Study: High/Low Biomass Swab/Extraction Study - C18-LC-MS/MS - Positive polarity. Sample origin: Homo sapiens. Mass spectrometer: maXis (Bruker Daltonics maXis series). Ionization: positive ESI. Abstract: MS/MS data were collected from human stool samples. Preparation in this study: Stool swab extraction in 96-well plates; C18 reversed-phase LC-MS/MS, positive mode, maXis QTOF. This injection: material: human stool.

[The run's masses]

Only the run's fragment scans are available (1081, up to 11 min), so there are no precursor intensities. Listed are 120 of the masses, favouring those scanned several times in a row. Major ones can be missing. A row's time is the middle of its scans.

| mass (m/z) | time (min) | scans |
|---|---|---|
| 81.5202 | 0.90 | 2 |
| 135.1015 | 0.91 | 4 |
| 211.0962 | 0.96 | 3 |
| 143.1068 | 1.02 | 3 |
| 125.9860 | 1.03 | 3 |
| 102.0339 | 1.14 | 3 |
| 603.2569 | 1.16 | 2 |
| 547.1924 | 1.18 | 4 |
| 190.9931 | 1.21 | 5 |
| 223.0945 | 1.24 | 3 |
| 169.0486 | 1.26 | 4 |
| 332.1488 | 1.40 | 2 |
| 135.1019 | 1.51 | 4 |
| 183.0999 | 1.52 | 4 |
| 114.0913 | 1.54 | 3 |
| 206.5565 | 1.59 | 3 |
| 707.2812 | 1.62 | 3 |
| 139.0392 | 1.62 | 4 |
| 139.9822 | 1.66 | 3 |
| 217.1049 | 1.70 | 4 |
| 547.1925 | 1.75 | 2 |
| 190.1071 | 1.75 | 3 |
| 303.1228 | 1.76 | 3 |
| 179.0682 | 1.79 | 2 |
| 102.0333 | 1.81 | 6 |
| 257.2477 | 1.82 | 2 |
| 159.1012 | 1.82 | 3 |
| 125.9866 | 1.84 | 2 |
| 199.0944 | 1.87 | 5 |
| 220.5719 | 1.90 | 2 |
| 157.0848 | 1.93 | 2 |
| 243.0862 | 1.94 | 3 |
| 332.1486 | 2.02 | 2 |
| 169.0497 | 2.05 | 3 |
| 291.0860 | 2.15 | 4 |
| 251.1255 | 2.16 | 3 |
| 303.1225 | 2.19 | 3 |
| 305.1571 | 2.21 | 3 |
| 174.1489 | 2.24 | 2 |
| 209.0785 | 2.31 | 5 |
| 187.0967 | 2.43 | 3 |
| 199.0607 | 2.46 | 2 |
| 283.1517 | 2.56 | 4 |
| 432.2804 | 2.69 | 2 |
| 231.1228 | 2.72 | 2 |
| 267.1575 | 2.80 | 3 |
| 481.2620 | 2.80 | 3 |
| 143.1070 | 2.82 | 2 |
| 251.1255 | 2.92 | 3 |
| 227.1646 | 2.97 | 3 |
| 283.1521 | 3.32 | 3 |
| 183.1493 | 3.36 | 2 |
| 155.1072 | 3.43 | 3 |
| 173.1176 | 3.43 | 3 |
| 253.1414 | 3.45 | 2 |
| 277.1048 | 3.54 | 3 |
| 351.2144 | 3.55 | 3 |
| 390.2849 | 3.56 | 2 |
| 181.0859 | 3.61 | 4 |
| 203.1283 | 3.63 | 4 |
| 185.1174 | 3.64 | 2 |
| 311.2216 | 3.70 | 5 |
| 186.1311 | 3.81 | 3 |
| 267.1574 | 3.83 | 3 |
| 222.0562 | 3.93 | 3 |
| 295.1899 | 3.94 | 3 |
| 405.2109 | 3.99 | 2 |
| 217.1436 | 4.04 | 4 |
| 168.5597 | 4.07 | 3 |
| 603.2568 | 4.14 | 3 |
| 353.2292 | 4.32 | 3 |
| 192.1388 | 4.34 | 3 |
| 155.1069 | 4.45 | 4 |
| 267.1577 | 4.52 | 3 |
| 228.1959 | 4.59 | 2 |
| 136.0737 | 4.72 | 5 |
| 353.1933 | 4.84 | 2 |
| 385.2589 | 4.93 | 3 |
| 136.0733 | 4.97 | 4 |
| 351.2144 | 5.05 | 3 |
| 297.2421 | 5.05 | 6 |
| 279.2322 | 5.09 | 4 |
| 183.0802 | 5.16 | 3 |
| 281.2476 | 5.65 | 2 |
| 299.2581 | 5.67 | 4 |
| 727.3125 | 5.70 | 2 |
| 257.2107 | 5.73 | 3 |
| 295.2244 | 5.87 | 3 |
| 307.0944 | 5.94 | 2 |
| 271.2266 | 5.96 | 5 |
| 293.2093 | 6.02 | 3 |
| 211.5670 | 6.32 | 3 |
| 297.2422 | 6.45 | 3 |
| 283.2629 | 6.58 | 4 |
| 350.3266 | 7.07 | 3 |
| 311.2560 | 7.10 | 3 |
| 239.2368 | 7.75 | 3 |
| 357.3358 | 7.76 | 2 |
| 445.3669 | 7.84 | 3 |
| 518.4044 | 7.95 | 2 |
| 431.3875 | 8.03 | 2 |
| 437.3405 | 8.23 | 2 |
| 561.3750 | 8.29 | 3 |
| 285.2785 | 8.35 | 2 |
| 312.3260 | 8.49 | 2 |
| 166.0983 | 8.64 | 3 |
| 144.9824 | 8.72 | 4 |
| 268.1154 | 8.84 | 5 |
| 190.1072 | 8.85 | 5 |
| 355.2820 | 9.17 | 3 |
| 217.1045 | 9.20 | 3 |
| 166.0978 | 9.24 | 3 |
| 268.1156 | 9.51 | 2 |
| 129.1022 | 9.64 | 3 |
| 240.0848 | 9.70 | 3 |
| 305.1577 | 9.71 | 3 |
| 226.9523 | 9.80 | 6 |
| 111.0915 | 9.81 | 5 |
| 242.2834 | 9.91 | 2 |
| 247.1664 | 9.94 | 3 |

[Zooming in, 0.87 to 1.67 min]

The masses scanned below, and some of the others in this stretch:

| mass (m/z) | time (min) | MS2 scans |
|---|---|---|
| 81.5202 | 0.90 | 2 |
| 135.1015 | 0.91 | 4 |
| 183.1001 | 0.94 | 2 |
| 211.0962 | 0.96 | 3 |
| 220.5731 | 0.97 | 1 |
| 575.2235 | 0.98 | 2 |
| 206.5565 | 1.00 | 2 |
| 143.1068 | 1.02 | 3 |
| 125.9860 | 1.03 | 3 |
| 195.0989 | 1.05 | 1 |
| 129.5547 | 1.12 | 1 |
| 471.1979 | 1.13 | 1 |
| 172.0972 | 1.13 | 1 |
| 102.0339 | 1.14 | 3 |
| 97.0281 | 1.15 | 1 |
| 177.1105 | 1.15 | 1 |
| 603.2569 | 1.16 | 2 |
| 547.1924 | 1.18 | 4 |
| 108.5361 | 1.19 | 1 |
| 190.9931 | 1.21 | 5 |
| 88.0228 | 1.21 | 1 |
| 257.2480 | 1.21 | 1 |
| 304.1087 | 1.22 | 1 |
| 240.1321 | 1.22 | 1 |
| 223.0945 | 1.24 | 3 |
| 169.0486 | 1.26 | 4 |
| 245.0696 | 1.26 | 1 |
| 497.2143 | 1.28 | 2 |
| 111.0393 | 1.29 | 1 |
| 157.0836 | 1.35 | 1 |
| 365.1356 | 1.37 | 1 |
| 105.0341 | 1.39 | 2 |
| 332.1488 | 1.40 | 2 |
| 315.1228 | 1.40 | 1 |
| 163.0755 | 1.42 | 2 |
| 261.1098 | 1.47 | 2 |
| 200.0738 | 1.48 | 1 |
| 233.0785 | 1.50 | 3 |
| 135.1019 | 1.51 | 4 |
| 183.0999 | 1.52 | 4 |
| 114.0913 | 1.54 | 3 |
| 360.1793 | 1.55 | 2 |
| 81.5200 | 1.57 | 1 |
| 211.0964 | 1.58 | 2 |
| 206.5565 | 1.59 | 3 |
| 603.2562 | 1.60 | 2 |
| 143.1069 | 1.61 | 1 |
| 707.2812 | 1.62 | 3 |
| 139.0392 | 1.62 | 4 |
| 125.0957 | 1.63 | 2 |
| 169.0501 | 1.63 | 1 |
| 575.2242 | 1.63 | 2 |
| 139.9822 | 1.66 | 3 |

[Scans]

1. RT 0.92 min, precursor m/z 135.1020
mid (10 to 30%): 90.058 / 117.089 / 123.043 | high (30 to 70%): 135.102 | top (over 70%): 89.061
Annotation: Ion C6H15O3+, likely [M+H]+ of C6H14O3; structure open.
Structure candidates for C6H14O3 [M+H]+, most likely first:
2-(2-Ethoxyethoxy)ethanol, CCOCCOCCO (0.25)
something else (0.75)
Fragment ions:
m/z 135.102 C6H15O3+ precursor
m/z 89.061 C4H9O2+ (loss of C2H6O)

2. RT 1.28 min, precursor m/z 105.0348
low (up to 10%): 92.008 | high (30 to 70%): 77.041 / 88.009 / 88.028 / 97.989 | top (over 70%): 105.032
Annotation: Neutral losses: NH3 to 88.009, CO to 77.041.

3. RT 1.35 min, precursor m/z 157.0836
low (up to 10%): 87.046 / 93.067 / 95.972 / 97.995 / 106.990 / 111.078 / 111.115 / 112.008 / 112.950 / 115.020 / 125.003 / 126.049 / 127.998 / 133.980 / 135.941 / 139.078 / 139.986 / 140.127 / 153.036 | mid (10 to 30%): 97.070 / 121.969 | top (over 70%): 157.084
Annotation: Tentative composition C6H14NaO3+. This ion alone may not settle the call.

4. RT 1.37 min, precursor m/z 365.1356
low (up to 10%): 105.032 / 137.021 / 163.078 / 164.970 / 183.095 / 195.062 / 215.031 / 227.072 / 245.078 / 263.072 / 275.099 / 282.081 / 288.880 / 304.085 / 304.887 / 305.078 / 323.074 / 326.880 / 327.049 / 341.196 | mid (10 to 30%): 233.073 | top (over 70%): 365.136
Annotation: The ion is C20H22NaO5+. This ion alone may not settle the call.

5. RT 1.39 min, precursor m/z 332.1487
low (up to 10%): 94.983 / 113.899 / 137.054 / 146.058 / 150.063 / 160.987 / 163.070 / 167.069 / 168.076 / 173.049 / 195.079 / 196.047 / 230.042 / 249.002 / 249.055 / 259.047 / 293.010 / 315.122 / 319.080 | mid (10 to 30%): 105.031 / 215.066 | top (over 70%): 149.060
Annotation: Tentative composition C18H22NO5+. This scan alone may not settle the call.
Fragment ions:
m/z 315.122 C18H19O5+ (loss of NH3)
m/z 195.079 C14H11O+
m/z 167.069 C9H11O3+
m/z 149.060 C9H9O2+

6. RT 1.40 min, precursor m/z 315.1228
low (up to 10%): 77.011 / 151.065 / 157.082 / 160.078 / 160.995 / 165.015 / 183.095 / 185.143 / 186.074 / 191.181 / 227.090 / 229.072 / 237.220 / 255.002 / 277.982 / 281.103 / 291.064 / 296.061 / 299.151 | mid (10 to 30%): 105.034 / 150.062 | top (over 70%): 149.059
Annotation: [M+H]+ of C18H18O5; probably Diethylene glycol dibenzoate, O=C(OCCOCCOC(=O)c1ccccc1)c1ccccc1 or a near isomer.
Structure candidates for C18H18O5 [M+H]+, most likely first:
Diethylene glycol dibenzoate, O=C(OCCOCCOC(=O)c1ccccc1)c1ccccc1 (0.43)
something else (0.57)
Fragment ions:
m/z 227.090 C11H15O5+ (loss of C7H4)
m/z 149.059 C9H9O2+
m/z 105.034 C7H5O+

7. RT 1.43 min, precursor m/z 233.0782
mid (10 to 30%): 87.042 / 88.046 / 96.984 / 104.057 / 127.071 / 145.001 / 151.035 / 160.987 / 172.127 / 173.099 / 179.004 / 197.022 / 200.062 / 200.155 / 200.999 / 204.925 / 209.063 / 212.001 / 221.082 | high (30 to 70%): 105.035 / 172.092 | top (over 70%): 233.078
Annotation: Tentative composition C11H14NaO4+. This ion alone may not settle the call. Much of the strong signal is not assigned to this ion.

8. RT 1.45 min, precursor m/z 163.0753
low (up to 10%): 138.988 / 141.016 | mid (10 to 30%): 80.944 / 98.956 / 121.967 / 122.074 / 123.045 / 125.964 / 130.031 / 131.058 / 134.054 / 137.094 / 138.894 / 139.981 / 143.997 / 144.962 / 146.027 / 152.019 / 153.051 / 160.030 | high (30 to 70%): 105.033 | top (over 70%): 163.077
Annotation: Tentative composition C10H11O2+. Much of the strong signal is not assigned to this ion.

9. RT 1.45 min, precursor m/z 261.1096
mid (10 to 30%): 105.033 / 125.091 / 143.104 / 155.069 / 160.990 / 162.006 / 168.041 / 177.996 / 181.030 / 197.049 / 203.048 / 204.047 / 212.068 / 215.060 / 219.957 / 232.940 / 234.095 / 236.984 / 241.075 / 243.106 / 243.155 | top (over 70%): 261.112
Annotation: Tentative composition C13H18NaO4+. This ion alone may not settle the call. Much of the strong signal is not assigned to this ion.

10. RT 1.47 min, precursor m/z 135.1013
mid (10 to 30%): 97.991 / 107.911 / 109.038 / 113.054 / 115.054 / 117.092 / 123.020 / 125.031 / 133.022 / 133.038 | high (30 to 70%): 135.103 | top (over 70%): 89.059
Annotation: Tentative composition C6H15O3+.

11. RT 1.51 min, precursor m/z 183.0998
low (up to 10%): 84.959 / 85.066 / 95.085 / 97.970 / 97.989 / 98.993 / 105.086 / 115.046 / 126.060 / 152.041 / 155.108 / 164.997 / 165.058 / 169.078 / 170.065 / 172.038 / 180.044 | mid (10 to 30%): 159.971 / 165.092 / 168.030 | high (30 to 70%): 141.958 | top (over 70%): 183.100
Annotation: Tentative composition C6H11N6O+. This spectrum alone may not be enough to confirm it.

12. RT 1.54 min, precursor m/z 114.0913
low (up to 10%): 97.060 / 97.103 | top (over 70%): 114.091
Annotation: The ion is C6H12NO+. This scan alone may not settle the call.

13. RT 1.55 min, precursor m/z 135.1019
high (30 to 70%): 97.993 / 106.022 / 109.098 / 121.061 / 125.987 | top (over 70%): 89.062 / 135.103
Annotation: Tentative composition C6H15O3+. Much of the strong signal is not assigned to this ion.

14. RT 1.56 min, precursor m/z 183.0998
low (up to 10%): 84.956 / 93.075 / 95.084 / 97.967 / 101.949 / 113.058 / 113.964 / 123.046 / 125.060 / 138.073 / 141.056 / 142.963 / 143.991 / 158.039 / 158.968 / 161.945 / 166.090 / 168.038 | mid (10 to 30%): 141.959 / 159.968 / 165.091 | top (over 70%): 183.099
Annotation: Unknown.

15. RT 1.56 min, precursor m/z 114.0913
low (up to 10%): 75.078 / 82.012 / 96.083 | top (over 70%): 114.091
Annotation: Tentative composition C6H12NO+.

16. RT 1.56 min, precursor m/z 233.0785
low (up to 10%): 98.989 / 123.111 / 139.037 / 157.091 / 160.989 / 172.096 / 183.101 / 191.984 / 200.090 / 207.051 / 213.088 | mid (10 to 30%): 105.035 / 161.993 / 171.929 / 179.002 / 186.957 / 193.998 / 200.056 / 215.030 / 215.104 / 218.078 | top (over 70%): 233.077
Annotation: Tentative composition C11H14NaO4+. This ion alone may not settle the call.

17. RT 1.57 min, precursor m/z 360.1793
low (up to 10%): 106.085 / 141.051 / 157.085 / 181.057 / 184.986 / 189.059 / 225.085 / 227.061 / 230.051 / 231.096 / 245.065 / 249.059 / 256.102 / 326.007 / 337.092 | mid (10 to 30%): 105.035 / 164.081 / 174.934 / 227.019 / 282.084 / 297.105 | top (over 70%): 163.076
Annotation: Tentative composition C20H26NO5+. This scan alone may not settle the call.
Fragment ions:
m/z 163.076 C10H11O2+
m/z 157.085 C8H13O3+
m/z 106.085 C4H12NO2+
m/z 105.035 C7H5O+

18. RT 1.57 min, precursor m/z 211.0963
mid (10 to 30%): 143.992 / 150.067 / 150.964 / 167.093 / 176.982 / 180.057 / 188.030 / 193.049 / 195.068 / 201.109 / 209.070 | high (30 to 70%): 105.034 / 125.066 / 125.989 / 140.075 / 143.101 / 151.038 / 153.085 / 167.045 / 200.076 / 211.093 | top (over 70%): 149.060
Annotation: No annotation.

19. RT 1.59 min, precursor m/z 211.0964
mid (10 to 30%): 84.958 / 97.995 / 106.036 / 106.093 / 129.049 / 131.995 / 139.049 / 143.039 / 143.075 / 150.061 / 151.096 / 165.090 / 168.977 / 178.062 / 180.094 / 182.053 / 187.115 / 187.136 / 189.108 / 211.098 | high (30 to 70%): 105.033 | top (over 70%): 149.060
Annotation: Ion C11H15O4+, likely [M+H]+ of C11H14O4; structure open. Much of the strong signal is not assigned to this ion.

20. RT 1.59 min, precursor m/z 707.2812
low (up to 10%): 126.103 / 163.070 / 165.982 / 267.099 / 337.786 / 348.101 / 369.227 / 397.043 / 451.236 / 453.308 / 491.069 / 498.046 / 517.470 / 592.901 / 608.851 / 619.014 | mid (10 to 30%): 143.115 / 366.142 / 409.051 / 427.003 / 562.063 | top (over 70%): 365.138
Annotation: Tentative composition C40H44NaO10+. This ion alone may not settle the call.
Fragment ions:
m/z 409.051 C19H14NaO9+
m/z 267.099 C15H16NaO3+

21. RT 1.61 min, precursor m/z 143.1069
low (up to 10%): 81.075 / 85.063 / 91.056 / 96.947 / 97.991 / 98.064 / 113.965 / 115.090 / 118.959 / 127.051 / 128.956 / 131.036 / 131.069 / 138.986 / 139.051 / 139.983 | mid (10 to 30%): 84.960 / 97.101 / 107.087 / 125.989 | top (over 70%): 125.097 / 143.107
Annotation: The ion is C8H15O2+.
Structure candidates for C8H14O2 [M+H]+, most likely first:
CCCC1CCCC(=O)O1 (0.10)
4-butyloxolan-2-one, CCCCC1COC(=O)C1 (0.06)
something else (0.84)
Fragment ions:
m/z 143.107 C8H15O2+ precursor
m/z 125.097 C8H13O+ (loss of H2O)
m/z 97.101 C7H13+ (loss of CH2O2)

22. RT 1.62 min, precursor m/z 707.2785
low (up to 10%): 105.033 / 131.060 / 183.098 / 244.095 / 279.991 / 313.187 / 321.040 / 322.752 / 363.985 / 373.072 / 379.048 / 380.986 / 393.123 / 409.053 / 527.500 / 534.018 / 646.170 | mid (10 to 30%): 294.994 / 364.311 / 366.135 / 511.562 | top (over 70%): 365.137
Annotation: Tentative composition C40H44NaO10+. This ion alone may not settle the call.
Fragment ions:
m/z 393.123 C28H18NaO+
m/z 379.048 C20H11O8+
m/z 373.072 C22H13O6+
m/z 313.187 C13H29O8+
m/z 183.098 C8H16NaO3+
m/z 105.033 C7H5O+

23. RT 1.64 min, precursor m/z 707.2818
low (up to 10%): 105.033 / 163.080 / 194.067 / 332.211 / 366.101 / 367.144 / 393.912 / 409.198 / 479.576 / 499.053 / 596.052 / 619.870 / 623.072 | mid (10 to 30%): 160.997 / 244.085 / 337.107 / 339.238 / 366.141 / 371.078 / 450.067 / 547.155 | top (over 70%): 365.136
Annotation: Tentative composition C40H44NaO10+. This ion alone may not settle the call.
Fragment ions:
m/z 371.078 C19H15O8+
m/z 105.033 C7H5O+

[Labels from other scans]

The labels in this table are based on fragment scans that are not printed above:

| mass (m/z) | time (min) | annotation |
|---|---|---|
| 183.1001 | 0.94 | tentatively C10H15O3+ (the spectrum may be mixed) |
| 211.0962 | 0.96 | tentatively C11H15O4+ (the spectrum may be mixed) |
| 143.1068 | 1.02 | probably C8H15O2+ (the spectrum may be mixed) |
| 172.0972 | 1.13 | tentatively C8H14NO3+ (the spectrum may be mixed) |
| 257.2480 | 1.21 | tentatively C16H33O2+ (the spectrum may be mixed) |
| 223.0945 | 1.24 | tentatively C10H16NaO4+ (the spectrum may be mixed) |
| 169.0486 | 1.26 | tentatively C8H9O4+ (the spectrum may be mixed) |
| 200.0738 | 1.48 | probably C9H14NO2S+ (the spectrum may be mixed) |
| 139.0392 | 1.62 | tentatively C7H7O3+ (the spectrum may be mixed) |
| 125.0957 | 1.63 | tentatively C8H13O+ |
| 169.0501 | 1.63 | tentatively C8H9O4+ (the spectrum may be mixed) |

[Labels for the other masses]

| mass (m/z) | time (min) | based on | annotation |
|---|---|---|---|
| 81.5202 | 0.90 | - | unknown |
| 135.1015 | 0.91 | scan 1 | probably C6H14O3 [M+H]+ |
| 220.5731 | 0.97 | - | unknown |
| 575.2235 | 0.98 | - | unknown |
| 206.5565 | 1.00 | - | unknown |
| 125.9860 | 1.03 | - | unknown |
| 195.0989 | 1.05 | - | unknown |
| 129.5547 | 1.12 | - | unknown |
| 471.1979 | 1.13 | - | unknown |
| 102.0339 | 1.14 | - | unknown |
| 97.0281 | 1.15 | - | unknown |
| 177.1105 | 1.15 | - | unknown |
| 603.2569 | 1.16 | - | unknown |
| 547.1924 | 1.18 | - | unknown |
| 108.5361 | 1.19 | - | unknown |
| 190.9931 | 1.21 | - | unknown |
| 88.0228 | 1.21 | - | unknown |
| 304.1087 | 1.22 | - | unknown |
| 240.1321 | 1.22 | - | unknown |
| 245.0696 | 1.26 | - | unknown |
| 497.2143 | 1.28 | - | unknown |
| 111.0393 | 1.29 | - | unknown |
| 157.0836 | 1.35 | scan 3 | tentatively C6H14NaO3+ |
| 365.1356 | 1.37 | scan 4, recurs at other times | probably C20H22NaO5+ (perhaps background, or a peak's tail) |
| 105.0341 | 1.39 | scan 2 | unknown |
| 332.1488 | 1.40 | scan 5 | tentatively C18H22NO5+ |
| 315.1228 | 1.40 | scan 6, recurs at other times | likely Diethylene glycol dibenzoate or an isomer, C18H18O5 [M+H]+, usually a lab contaminant (perhaps background, or a peak's tail) |
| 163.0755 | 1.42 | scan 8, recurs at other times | tentatively C10H11O2+ (the spectrum may be mixed) (perhaps background, or a peak's tail) |
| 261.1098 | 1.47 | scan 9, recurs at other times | tentatively C13H18NaO4+ (the spectrum may be mixed) (perhaps background, or a peak's tail) |
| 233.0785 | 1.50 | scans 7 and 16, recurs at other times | tentatively C11H14NaO4+ (the spectrum may be mixed) (perhaps background, or a peak's tail) |
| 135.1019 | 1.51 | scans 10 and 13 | tentatively C6H15O3+ |
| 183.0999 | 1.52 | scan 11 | tentatively C6H11N6O+ |
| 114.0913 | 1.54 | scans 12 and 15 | probably C6H12NO+ |
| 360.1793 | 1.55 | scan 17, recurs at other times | tentatively C20H26NO5+ (perhaps background, or a peak's tail) |
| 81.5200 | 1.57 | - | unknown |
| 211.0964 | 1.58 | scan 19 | probably C11H14O4 [M+H]+ (the spectrum may be mixed) |
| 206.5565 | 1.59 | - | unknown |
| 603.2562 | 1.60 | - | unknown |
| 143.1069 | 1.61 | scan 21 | C8H15O2+ |
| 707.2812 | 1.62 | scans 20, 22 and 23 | tentatively C40H44NaO10+ |
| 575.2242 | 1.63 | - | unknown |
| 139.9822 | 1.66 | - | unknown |